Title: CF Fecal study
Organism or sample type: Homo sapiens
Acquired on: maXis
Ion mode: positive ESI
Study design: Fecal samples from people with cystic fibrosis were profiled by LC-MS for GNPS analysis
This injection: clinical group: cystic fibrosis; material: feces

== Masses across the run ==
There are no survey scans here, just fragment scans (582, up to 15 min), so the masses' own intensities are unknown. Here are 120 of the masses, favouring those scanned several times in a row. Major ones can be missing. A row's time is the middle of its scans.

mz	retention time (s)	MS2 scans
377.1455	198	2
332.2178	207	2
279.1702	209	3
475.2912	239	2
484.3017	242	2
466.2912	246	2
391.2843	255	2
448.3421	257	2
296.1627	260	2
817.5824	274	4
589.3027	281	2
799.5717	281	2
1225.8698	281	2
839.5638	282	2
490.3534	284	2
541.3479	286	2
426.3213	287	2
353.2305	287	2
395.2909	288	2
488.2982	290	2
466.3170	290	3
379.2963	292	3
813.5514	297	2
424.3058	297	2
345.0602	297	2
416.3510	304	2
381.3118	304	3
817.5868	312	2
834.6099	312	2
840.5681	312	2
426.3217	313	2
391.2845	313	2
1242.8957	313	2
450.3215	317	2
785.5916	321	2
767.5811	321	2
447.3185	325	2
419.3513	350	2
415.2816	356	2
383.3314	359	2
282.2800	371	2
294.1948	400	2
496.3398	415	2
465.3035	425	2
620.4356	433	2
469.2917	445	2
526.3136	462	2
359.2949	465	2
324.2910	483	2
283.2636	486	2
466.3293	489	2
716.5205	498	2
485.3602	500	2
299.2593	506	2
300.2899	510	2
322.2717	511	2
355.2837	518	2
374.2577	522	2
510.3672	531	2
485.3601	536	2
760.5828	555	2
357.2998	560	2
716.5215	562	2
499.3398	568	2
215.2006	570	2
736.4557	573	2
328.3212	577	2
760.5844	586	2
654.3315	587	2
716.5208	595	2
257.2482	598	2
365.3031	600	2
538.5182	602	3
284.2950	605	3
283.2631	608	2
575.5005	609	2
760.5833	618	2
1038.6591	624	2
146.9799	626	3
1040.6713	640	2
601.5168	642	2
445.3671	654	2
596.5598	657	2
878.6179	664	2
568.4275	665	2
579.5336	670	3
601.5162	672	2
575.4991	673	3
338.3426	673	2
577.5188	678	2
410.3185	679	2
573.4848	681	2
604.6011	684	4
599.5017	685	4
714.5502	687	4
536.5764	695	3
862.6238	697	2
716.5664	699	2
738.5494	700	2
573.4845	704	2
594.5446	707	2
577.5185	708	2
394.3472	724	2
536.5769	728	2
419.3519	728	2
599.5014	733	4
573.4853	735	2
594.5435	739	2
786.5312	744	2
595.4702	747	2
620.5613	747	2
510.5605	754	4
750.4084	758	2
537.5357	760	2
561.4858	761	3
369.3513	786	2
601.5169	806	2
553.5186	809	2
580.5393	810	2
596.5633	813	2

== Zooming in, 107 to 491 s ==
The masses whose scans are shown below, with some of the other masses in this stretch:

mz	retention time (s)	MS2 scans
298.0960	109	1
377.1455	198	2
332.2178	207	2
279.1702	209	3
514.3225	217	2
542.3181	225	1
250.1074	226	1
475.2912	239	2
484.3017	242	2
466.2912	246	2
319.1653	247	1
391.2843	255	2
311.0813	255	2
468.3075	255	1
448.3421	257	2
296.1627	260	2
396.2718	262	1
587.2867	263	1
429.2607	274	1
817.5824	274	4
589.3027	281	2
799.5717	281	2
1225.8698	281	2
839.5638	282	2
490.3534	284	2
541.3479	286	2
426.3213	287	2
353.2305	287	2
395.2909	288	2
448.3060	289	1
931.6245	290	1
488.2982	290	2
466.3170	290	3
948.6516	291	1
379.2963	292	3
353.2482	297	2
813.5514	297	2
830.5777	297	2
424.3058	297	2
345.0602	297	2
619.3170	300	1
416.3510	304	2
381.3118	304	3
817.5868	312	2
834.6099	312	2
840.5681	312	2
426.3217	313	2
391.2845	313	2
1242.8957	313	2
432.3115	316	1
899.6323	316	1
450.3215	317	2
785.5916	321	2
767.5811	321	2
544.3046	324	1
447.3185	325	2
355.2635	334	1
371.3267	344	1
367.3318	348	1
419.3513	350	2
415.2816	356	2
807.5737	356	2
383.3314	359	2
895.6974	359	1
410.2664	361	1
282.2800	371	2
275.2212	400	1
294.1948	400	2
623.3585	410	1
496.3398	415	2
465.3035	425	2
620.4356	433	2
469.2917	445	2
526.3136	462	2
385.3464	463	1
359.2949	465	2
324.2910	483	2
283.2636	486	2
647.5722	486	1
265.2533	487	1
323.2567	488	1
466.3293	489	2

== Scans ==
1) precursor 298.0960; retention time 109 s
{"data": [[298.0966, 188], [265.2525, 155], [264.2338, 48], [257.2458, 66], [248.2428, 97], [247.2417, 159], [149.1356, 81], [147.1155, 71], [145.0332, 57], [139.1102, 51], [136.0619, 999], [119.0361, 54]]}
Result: Ion C11H16N5O3S+, likely [M+H]+ of C11H15N5O3S; structure open.
Peak formulas, by exact mass:
  298.0966 precursor
  136.0619 C5H6N5+
Candidates for C11H15N5O3S [M+H]+, with the chance of each:
  0.30 5'-methylthioadenosine, CSCC1OC(n2cnc3c(N)ncnc32)C(O)C1O
  0.70 something else

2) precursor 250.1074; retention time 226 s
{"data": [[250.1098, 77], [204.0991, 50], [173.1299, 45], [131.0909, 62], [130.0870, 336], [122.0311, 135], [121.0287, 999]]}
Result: Ion C13H16NO4+, likely [M+H]+ of C13H15NO4; structure open.
Peak formulas, by exact mass:
  250.1098 precursor
  130.0870 C6H12NO2+
  121.0287 C7H5O2+
Candidates for C13H15NO4 [M+H]+, with the chance of each:
  0.12 1-(4-hydroxybenzoyl)piperidine-2-carboxylic acid, O=C(O)C1CCCCN1C(=O)c1ccc(O)cc1
  0.05 1-(4-hydroxybenzoyl)-2-methylpyrrolidine-2-carboxylic acid, CC1(C(=O)O)CCCN1C(=O)c1ccc(O)cc1
  0.83 something else

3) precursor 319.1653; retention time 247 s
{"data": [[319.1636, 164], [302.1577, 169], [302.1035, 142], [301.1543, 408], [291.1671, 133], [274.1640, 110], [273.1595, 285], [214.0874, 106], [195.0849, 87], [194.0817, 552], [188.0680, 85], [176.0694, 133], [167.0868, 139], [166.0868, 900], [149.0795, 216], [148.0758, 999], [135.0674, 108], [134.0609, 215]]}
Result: Ion C17H23N2O4+, likely [M+H]+ of C17H22N2O4; structure open.
Peak formulas, by exact mass:
  319.1636 precursor
  301.1543 C17H21N2O3+
  273.1595 C16H21N2O2+
  214.0874 C13H12NO2+
  194.0817 C10H12NO3+
  166.0868 C9H12NO2+
  148.0758 C9H10NO+
  135.0674 C8H9NO+•
  134.0609 C8H8NO+

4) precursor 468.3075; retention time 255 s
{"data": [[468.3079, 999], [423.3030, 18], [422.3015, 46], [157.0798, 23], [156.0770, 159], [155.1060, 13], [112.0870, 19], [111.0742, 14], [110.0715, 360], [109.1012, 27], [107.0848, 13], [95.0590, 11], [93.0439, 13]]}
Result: Ion C24H42N3O6+, likely [M+H]+ of C24H41N3O6; structure open.
Peak formulas, by exact mass:
  468.3079 precursor
  422.3015 C23H40N3O4+
  156.0770 C6H10N3O2+
  112.0870 C5H10N3+
  110.0715 C5H8N3+
  109.1012 C8H13+

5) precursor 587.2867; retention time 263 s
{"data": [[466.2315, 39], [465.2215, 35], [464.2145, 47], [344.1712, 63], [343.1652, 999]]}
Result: Ion C33H39N4O6+, likely [M+H]+ of C33H38N4O6; structure open. Class: Tetrapyrroles and derivatives.
Peak formulas, by exact mass:
  343.1652 C19H23N2O4+
Candidates for C33H38N4O6 [M+H]+, with the chance of each:
  0.13 C=CC1=C(C)C(Cc2[nH]c(C=C3N=C(CC4NC(=O)C(C)=C4C=C)C(C)=C3CCC(=O)O)c(CCC(=O)O)c2C)NC1=O (in silico)
  0.87 something else

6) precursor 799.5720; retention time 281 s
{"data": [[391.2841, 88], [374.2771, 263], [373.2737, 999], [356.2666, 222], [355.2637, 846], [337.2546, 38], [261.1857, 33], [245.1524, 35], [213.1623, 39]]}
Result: Ion formula C48H79O9+; adduct and structure open. This ion alone may not settle the call.
Peak formulas, by exact mass:
  391.2841 C24H39O4+
  373.2737 C24H37O3+
  355.2637 C24H35O2+

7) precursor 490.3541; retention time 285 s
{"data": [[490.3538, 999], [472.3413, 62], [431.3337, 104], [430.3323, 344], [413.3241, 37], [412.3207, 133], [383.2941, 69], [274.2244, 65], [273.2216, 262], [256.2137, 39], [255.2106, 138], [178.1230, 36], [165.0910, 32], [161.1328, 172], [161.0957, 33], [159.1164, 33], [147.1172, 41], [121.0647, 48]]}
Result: Ion C29H48NO5+, likely [M+H]+ of C29H47NO5; structure open.
Peak formulas, by exact mass:
  490.3538 precursor
  472.3413 C29H46NO4+
  430.3323 C27H44NO3+
  412.3207 C27H42NO2+
  383.2941 C26H39O2+
  273.2216 C19H29O+
  255.2106 C19H27+
  178.1230 C11H16NO+
  165.0910 C10H13O2+
  161.1328 C12H17+
  161.0957 C11H13O+
  159.1164 C12H15+
  147.1172 C11H15+
  121.0647 C8H9O+
Candidates for C29H47NO5 [M+H]+, with the chance of each:
  0.15 CC(=O)OC1CC(CO)CNC12OC1CC3C4CCC5CC(O)CCC5(C)C4CCC3(C)C1C2C (in silico)
  0.03 CC(=O)OC1CCC2(C)C(CCC3C2CCC2(C)C3CC3OC4(NCC(CO)CC4O)C(C)C32)C1 (in silico)
  0.82 something else

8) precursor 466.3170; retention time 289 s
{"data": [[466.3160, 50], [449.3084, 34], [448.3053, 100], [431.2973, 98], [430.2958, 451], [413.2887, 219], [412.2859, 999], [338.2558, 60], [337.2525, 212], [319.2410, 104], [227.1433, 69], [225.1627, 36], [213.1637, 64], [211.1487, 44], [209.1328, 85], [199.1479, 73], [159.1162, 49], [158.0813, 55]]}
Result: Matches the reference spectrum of glycocholic acid. Formula C26H43NO6, ion [M+H]+, structure CC(CCC(=O)NCC(=O)O)C1CCC2C3C(O)CC4CC(O)CCC4(C)C3CC(O)C12C.
Peak formulas, by exact mass:
  466.3160 precursor
  448.3053 C26H42NO5+
  430.2958 C26H40NO4+
  412.2859 C26H38NO3+
  337.2525 C24H33O+
  319.2410 C24H31+
  227.1433 C16H19O+
  225.1627 C17H21+
  213.1637 C16H21+
  211.1487 C16H19+
  209.1328 C16H17+
  199.1479 C15H19+
  159.1162 C12H15+
  158.0813 C7H12NO3+ from *C(C)CCC(=O)NCC(=O)O

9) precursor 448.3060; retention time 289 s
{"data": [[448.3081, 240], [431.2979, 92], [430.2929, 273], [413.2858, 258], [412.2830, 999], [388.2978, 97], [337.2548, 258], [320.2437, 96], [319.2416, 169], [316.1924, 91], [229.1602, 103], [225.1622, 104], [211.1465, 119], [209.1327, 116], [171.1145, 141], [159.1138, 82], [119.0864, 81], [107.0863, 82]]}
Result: Elutes with scan 8, and the two masses fit one molecule, C26H43NO6, as [M+H]+ there and [M+H-H2O]+ here. That would make the ion C26H42NO5+.
Peak formulas, by exact mass:
  448.3081 precursor
  430.2929 C26H40NO4+
  412.2830 C26H38NO3+
  320.2437 C16H34NO5+
  319.2416 C24H31+
  316.1924 C19H26NO3+
  209.1327 C16H17+
  119.0864 C9H11+
  107.0863 C8H11+

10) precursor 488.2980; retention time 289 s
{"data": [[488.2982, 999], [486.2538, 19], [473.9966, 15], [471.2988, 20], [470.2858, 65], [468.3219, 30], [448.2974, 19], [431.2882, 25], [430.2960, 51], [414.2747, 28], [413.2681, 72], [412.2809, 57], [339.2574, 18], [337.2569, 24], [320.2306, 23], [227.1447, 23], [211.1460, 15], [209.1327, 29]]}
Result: Appears at about the same time as scan 8, and together they fit one molecule, C26H43NO6, as [M+H]+ there and [M+Na]+ here. So this ion is probably C26H43NNaO6+.
Peak formulas, by exact mass:
  488.2982 precursor
  470.2858 C26H41NNaO5+
  430.2960 C26H40NO4+
  412.2809 C24H39NNaO3+
  339.2574 C23H33NO+•
  337.2569 C17H37O6+
  209.1327 C16H17+

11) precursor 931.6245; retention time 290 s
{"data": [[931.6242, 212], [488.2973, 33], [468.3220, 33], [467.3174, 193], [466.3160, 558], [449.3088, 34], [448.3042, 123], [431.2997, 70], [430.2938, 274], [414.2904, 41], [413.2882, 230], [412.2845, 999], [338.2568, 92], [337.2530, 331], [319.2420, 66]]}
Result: Appears at about the same time as scan 8, and together they fit one molecule, C26H43NO6, as [M+H]+ there and [2M+H]+ here. The ion is then C52H87N2O12+.
Peak formulas, by exact mass:
  931.6242 precursor
  466.3160 C26H44NO6+
  448.3042 C26H42NO5+
  430.2938 C26H40NO4+
  412.2845 C26H38NO3+
  337.2530 C24H33O+
  319.2420 C24H31+

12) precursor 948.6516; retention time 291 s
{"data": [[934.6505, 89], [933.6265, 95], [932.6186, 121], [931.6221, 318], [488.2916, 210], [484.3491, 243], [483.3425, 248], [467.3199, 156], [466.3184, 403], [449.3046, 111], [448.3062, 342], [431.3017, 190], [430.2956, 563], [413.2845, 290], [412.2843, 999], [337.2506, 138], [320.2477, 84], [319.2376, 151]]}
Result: Comes out with scan 8, and the two masses fit one molecule, C26H43NO6, as [M+H]+ there and [2M+NH4]+ here. [2M+NH4]+ of C26H43NO6; a weak lead is glycocholic acid, CC(CCC(=O)NCC(=O)O)C1CCC2C3C(O)CC4CC(O)CCC4(C)C3CC(O)C12C or something close to it. This ion alone may not settle the call.
Peak formulas, by exact mass:
  932.6186 C51H86N3O12+
  931.6221 C52H87N2O12+
  488.2916 C30H38N3O3+
  484.3491 C23H50NO9+
  483.3425 C26H47N2O6+
  449.3046 C30H41O3+
  448.3062 C26H42NO5+
  430.2956 C26H40NO4+
  412.2843 C26H38NO3+
  319.2376 C19H31N2O2+

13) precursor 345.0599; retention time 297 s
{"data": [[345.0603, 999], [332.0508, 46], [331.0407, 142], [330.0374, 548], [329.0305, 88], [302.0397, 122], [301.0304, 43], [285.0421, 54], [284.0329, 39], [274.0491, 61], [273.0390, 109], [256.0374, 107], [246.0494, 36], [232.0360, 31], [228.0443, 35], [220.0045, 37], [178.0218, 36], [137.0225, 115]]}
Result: Ion C17H13O8+, likely [M+H]+ of C17H12O8; structure open.
Peak formulas, by exact mass:
  345.0603 precursor
  330.0374 C16H10O8+•
  329.0305 C16H9O8+
  273.0390 C14H9O6+
  256.0374 C14H8O5+•
  137.0225 C7H5O3+
Candidates for C17H12O8 [M+H]+, with the chance of each:
  0.48 5,3',4'-Trihydroxy-3-methoxy-6,7-methylenedioxyflavone, COc1c(-c2ccc(O)c(O)c2)oc2cc3c(c(O)c2c1=O)OCO3
  0.06 Wharangin, COc1c(-c2ccc(O)c(O)c2)oc2c3c(cc(O)c2c1=O)OCO3
  0.46 something else

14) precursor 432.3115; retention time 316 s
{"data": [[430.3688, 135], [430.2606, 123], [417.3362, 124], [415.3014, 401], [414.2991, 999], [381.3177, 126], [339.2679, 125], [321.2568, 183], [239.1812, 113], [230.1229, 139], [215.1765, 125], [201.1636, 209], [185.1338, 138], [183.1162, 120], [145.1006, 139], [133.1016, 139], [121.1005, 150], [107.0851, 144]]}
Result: Ion formula C26H42NO4+; adduct and structure open. Possibly formed in the source.
Peak formulas, by exact mass:
  414.2991 C26H40NO3+
  339.2679 C24H35O+
  321.2568 C24H33+
  201.1636 C15H21+
  183.1162 C14H15+
  145.1006 C11H13+
  133.1016 C10H13+
  121.1005 C9H13+
  107.0851 C8H11+

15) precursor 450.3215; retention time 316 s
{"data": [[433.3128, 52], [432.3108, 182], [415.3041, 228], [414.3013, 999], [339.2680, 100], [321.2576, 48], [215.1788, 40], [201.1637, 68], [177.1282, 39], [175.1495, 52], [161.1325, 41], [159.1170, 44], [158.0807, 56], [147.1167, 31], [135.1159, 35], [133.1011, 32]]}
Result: [M+H]+, C26H43NO5, CC(CCC(=O)NCC(=O)O)C1CCC2C3C(O)CC4CC(O)CCC4(C)C3CCC12C, Glycoursodeoxycholic acid [level 2].
Peak formulas, by exact mass:
  432.3108 C26H42NO4+
  414.3013 C26H40NO3+
  339.2680 C24H35O+
  321.2576 C24H33+
  215.1788 C16H23+
  201.1637 C15H21+
  177.1282 C12H17O+
  161.1325 C12H17+
  158.0807 C7H12NO3+ from *C(C)CCC(=O)NCC(=O)O
  147.1167 C11H15+
  135.1159 C10H15+

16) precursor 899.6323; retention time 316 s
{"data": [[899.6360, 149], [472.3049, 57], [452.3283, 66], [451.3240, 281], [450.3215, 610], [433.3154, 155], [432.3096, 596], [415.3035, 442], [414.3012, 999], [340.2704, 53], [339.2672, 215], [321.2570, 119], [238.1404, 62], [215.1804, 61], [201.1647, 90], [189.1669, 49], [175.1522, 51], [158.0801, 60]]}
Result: Elutes with scan 15, and the two masses fit one molecule, C26H43NO5, as [M+H]+ there and [2M+H]+ here. So this ion is probably C52H87N2O10+.
Peak formulas, by exact mass:
  899.6360 precursor
  472.3049 C28H42NO5+
  450.3215 C26H44NO5+
  432.3096 C26H42NO4+
  414.3012 C26H40NO3+
  339.2672 C24H35O+
  321.2570 C24H33+
  215.1804 C16H23+
  201.1647 C15H21+

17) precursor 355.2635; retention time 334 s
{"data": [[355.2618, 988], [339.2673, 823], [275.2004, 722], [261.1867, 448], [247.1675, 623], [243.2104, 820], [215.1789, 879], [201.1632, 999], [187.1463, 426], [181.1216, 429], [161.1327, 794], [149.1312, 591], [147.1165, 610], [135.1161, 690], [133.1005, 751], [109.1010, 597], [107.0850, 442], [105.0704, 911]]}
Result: Ion formula C24H35O2+; adduct and structure open. Possibly formed in the source.
Peak formulas, by exact mass:
  355.2618 precursor
  275.2004 C18H27O2+
  243.2104 C18H27+
  215.1789 C16H23+
  201.1632 C15H21+
  181.1216 C11H17O2+
  161.1327 C12H17+
  147.1165 C11H15+
  135.1161 C10H15+
  133.1005 C10H13+
  109.1010 C8H13+
  107.0850 C8H11+
  105.0704 C8H9+

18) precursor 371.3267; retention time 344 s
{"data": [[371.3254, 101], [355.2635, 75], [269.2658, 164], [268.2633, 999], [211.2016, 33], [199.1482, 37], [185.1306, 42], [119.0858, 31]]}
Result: Ion formula C21H43N2O3+; adduct and structure open.
Peak formulas, by exact mass:
  371.3254 precursor
  268.2633 C17H34NO+

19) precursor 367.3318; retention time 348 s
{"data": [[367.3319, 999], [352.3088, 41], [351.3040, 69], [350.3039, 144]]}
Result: Ion formula C22H43N2O2+; adduct and structure open.
Peak formulas, by exact mass:
  367.3319 precursor
  350.3039 C22H40NO2+

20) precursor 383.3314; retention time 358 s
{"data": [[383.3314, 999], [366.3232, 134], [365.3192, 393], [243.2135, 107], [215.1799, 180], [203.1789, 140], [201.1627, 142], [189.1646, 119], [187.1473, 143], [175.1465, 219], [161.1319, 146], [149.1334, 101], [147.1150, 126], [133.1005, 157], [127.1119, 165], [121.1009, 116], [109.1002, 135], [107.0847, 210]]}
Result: Ion formula C27H43O+; adduct and structure open.
Peak formulas, by exact mass:
  383.3314 precursor
  365.3192 C27H41+
  215.1799 C16H23+
  203.1789 C15H23+
  201.1627 C15H21+
  189.1646 C14H21+
  187.1473 C14H19+
  161.1319 C12H17+
  149.1334 C11H17+
  133.1005 C10H13+
  127.1119 C8H15O+
  121.1009 C9H13+
  109.1002 C8H13+
  107.0847 C8H11+

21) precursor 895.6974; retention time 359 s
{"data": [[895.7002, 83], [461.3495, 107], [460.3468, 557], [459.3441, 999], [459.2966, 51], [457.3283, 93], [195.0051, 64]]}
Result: Ion formula C54H96NaO8+; adduct and structure open.
Peak formulas, by exact mass:
  895.7002 precursor
  459.2966 C24H43O8+

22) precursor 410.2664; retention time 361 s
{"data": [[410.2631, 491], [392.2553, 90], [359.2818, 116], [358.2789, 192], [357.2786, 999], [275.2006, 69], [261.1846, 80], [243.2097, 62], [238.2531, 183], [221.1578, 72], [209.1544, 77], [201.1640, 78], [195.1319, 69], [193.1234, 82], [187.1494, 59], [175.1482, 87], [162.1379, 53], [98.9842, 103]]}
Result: Ion formula probably C19H41NO6P+. A better scan would help confirm this. Much of the strong signal is not assigned to this ion.

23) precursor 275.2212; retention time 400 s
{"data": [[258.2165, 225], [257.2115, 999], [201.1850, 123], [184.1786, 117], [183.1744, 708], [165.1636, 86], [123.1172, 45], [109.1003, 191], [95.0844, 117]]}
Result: Ion formula C15H31O4+; adduct and structure open. Class: Glycerolipids.
Peak formulas, by exact mass:
  257.2115 C15H29O3+
  201.1850 C12H25O2+
  183.1744 C12H23O+
  165.1636 C12H21+
  123.1172 C9H15+
  109.1003 C8H13+

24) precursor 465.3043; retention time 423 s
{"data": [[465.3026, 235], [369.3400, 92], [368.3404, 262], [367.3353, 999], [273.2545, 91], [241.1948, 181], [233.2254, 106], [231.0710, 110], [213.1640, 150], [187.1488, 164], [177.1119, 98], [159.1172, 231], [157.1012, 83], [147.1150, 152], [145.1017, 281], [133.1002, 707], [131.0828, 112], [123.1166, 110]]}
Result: Ion formula probably C27H45O4S+. A better scan would help confirm this.
Peak formulas, by exact mass:
  465.3026 precursor
  367.3353 C27H43+
  241.1948 C18H25+
  233.2254 C17H29+
  213.1640 C16H21+
  187.1488 C14H19+
  159.1172 C12H15+
  157.1012 C12H13+
  145.1017 C11H13+
  133.1002 C10H13+
  123.1166 C9H15+
Candidates, with the chance of each:
  0.06 Vitamin D3 sulfoconjugate, C=C1CCC(OS(=O)(=O)O)CC1=CC=C1CCCC2(C)C1CCC2C(C)CCCC(C)C as [M+H]+
  0.04 CC(C)CCCC(C)C1CCC2C3CC=C4CCCC5(OS(=O)(=O)O5)C4(C)C3CCC12C as [M+H]+
  0.03 CC(C)CCCC(C)C1CCC2C3C(O)C=C4CC(OS(=O)(=O)O)CCC4(C)C3CCC12C as [M+H-H2O]+
  0.03 cholesta-5,7-dien-3beta-ol 3-sulfate, CC(C)CCCC(C)C1CCC2C3=CC=C4CC(OS(=O)(=O)O)CCC4(C)C3CCC21C as [M+H]+
  0.84 something else

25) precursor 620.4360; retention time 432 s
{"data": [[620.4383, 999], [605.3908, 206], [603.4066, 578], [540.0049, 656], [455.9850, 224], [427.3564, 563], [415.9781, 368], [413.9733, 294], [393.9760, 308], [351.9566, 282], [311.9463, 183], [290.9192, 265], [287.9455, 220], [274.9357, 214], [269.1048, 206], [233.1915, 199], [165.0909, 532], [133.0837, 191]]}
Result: Ion formula probably C32H62NO10+. This spectrum alone may not be enough to confirm it. Much of the strong signal is not assigned to this ion.

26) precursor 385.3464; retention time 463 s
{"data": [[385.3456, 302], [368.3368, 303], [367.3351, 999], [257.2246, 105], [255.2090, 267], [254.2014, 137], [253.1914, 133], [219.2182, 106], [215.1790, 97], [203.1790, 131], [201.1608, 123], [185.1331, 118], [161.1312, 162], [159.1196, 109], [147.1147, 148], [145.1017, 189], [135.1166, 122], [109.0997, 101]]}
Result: Ion formula C27H45O+; adduct and structure open.
Peak formulas, by exact mass:
  385.3456 precursor
  367.3351 C27H43+
  254.2014 C19H26+•
  215.1790 C16H23+
  203.1790 C15H23+
  185.1331 C14H17+
  145.1017 C11H13+
  135.1166 C10H15+
Candidates, with the chance of each:
  0.06 CC(C)CCCC(C)C1CCC2C3CC4OC45CC(O)CCC5(C)C3CCC12C as [M+H-H2O]+
  0.05 5beta-cholestane-3alpha,7alpha,12alpha-triol, CC(C)CCCC(C)C1CCC2C3C(O)CC4CC(O)CCC4(C)C3CC(O)C12C as [M+H-2H2O]+
  0.89 something else

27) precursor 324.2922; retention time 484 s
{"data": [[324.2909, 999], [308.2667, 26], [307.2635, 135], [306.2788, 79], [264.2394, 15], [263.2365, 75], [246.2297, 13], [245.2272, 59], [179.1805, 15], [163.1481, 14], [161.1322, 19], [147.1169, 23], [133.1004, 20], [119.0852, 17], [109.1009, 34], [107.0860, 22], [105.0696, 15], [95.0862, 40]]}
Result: Ion C20H38NO2+, likely [M+H]+ of C20H37NO2; structure open.
Peak formulas, by exact mass:
  324.2909 precursor
  307.2635 C20H35O2+
  306.2788 C20H36NO+
  263.2365 C18H31O+
  245.2272 C18H29+
  163.1481 C12H19+
  161.1322 C12H17+
  147.1169 C11H15+
  133.1004 C10H13+
  119.0852 C9H11+
  109.1009 C8H13+
  107.0860 C8H11+
  105.0696 C8H9+
  95.0862 C7H11+

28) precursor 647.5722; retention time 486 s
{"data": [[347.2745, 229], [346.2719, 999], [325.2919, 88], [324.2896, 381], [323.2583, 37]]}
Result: Comes out with scan 27, and the two masses fit one molecule, C20H37NO2, as [M+H]+ there and [2M+H]+ here. The ion is then C40H75N2O4+.
Peak formulas, by exact mass:
  346.2719 C22H36NO2+
  324.2896 C20H38NO2+

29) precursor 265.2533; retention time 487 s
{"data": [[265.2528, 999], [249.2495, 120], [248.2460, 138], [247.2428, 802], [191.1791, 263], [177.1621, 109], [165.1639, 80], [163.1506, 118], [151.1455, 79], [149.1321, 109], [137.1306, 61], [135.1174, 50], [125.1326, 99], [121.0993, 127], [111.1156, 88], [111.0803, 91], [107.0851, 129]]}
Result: Ion formula C18H33O+; adduct and structure open. A better scan would help confirm this.
Peak formulas, by exact mass:
  265.2528 precursor
  247.2428 C18H31+
  191.1791 C14H23+
  165.1639 C12H21+
  149.1321 C11H17+
  135.1174 C10H15+
  125.1326 C9H17+
  111.0803 C7H11O+
  107.0851 C8H11+

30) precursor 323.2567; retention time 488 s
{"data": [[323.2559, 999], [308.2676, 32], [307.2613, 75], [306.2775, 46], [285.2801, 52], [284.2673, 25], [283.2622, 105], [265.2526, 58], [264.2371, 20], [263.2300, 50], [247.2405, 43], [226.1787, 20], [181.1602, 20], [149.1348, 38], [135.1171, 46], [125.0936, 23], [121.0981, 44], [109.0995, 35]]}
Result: Ion formula C20H35O3+; adduct and structure open. A better scan would help confirm this.

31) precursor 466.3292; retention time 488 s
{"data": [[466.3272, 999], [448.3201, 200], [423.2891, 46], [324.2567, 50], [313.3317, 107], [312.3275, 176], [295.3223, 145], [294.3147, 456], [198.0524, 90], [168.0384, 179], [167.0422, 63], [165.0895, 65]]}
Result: Ion C23H49NO6P+, likely [M+H]+ of C23H48NO6P; structure open.
Peak formulas, by exact mass:
  466.3272 precursor
  448.3201 C23H47NO5P+
  423.2891 C21H44O6P+
  312.3275 C20H42NO+
  294.3147 C20H40N+
  198.0524 C5H13NO5P+

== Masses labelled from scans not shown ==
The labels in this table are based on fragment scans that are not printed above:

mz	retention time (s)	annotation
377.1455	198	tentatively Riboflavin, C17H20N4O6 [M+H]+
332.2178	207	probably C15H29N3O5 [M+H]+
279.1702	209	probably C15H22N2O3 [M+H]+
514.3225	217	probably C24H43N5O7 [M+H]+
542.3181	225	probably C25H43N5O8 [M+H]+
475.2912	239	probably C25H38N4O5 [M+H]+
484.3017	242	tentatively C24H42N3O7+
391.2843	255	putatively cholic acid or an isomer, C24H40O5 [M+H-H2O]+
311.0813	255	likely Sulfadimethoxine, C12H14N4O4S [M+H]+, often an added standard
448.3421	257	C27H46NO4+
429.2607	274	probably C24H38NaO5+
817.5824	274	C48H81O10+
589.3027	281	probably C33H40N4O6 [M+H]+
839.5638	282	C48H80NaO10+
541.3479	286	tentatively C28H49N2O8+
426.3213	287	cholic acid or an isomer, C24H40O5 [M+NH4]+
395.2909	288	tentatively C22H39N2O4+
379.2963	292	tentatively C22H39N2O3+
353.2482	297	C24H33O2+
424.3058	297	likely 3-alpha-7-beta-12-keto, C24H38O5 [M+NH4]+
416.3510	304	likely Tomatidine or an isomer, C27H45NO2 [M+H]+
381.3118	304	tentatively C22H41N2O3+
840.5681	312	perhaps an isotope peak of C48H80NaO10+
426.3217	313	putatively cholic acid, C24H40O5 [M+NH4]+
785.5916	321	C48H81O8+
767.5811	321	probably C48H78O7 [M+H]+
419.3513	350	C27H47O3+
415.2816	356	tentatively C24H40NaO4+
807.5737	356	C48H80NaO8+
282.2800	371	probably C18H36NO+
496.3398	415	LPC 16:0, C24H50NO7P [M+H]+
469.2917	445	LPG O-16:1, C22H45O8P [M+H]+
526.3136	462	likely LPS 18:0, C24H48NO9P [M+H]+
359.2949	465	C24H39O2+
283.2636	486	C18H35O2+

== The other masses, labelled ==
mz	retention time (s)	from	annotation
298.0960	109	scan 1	probably C11H15N5O3S [M+H]+
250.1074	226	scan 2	probably C13H15NO4 [M+H]+
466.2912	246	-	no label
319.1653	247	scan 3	probably C17H22N2O4 [M+H]+
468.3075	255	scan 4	probably C24H41N3O6 [M+H]+
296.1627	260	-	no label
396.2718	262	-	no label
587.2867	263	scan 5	probably C33H38N4O6 [M+H]+
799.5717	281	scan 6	probably C48H79O9+
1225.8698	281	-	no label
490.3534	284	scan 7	probably C29H47NO5 [M+H]+
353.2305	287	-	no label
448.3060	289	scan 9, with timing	probably [M+H-H2O]+ of the molecule that gives 466.3170 (putatively glycocholic acid)
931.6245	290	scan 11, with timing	probably [2M+H]+ of the molecule that gives 466.3170 (putatively glycocholic acid)
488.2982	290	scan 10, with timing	probably [M+Na]+ of the molecule that gives 466.3170 (putatively glycocholic acid)
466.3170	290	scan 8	putatively glycocholic acid, C26H43NO6 [M+H]+
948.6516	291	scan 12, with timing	probably [2M+NH4]+ of the molecule that gives 466.3170 (putatively glycocholic acid)
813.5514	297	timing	probably [2M+H]+ of the molecule that gives 424.3058 (likely 3-alpha-7-beta-12-keto)
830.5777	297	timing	probably [2M+NH4]+ of the molecule that gives 424.3058 (likely 3-alpha-7-beta-12-keto)
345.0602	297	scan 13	probably C17H12O8 [M+H]+
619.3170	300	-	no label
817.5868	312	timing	probably [2M+H]+ of the molecule that gives 426.3217 (putatively cholic acid)
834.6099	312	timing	probably [2M+NH4]+ of the molecule that gives 426.3217 (putatively cholic acid)
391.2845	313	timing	probably [M+H-H2O]+ of the molecule that gives 426.3217 (putatively cholic acid)
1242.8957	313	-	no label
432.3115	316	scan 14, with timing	probably [M+H-H2O]+ of the molecule that gives 450.3215 (putatively Glycoursodeoxycholic acid)
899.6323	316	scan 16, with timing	probably [2M+H]+ of the molecule that gives 450.3215 (putatively Glycoursodeoxycholic acid)
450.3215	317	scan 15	putatively Glycoursodeoxycholic acid, C26H43NO5 [M+H]+
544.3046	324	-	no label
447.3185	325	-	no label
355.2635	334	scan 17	C24H35O2+
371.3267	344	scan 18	C21H43N2O3+
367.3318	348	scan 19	C22H43N2O2+
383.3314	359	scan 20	C27H43O+
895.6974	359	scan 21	C54H96NaO8+
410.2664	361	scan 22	tentatively C19H41NO6P+ (the spectrum may be mixed)
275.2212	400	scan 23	C15H31O4+
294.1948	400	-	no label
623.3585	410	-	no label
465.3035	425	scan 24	tentatively C27H45O4S+
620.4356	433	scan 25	tentatively C32H62NO10+ (the spectrum may be mixed)
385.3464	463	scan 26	C27H45O+
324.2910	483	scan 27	probably C20H37NO2 [M+H]+
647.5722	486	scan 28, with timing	probably [2M+H]+ of the molecule that gives 324.2910 (C20H37NO2)
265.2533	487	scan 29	probably C18H33O+
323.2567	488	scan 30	probably C20H35O3+
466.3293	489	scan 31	probably C23H48NO6P [M+H]+

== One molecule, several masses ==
- At 290 s, 5 masses probably come from one molecule, putatively glycocholic acid (C26H43NO6): 466.3170 [M+H]+, 488.2982 [M+Na]+, 448.3060 [M+H-H2O]+, 931.6245 [2M+H]+ and 948.6516 [2M+NH4]+.
- At 297 s, 3 masses probably come from one molecule, likely 3-alpha-7-beta-12-keto (C24H38O5): 424.3058 [M+NH4]+, 813.5514 [2M+H]+ and 830.5777 [2M+NH4]+.
- At 313 s, 4 masses probably come from one molecule, putatively cholic acid (C24H40O5): 426.3217 [M+NH4]+, 391.2845 [M+H-H2O]+, 817.5868 [2M+H]+ and 834.6099 [2M+NH4]+.
- At 317 s, 3 masses probably come from one molecule, putatively Glycoursodeoxycholic acid (C26H43NO5): 450.3215 [M+H]+, 432.3115 [M+H-H2O]+ and 899.6323 [2M+H]+.
- At 483 s, 2 masses probably come from one molecule, C20H37NO2: 324.2910 [M+H]+ and 647.5722 [2M+H]+.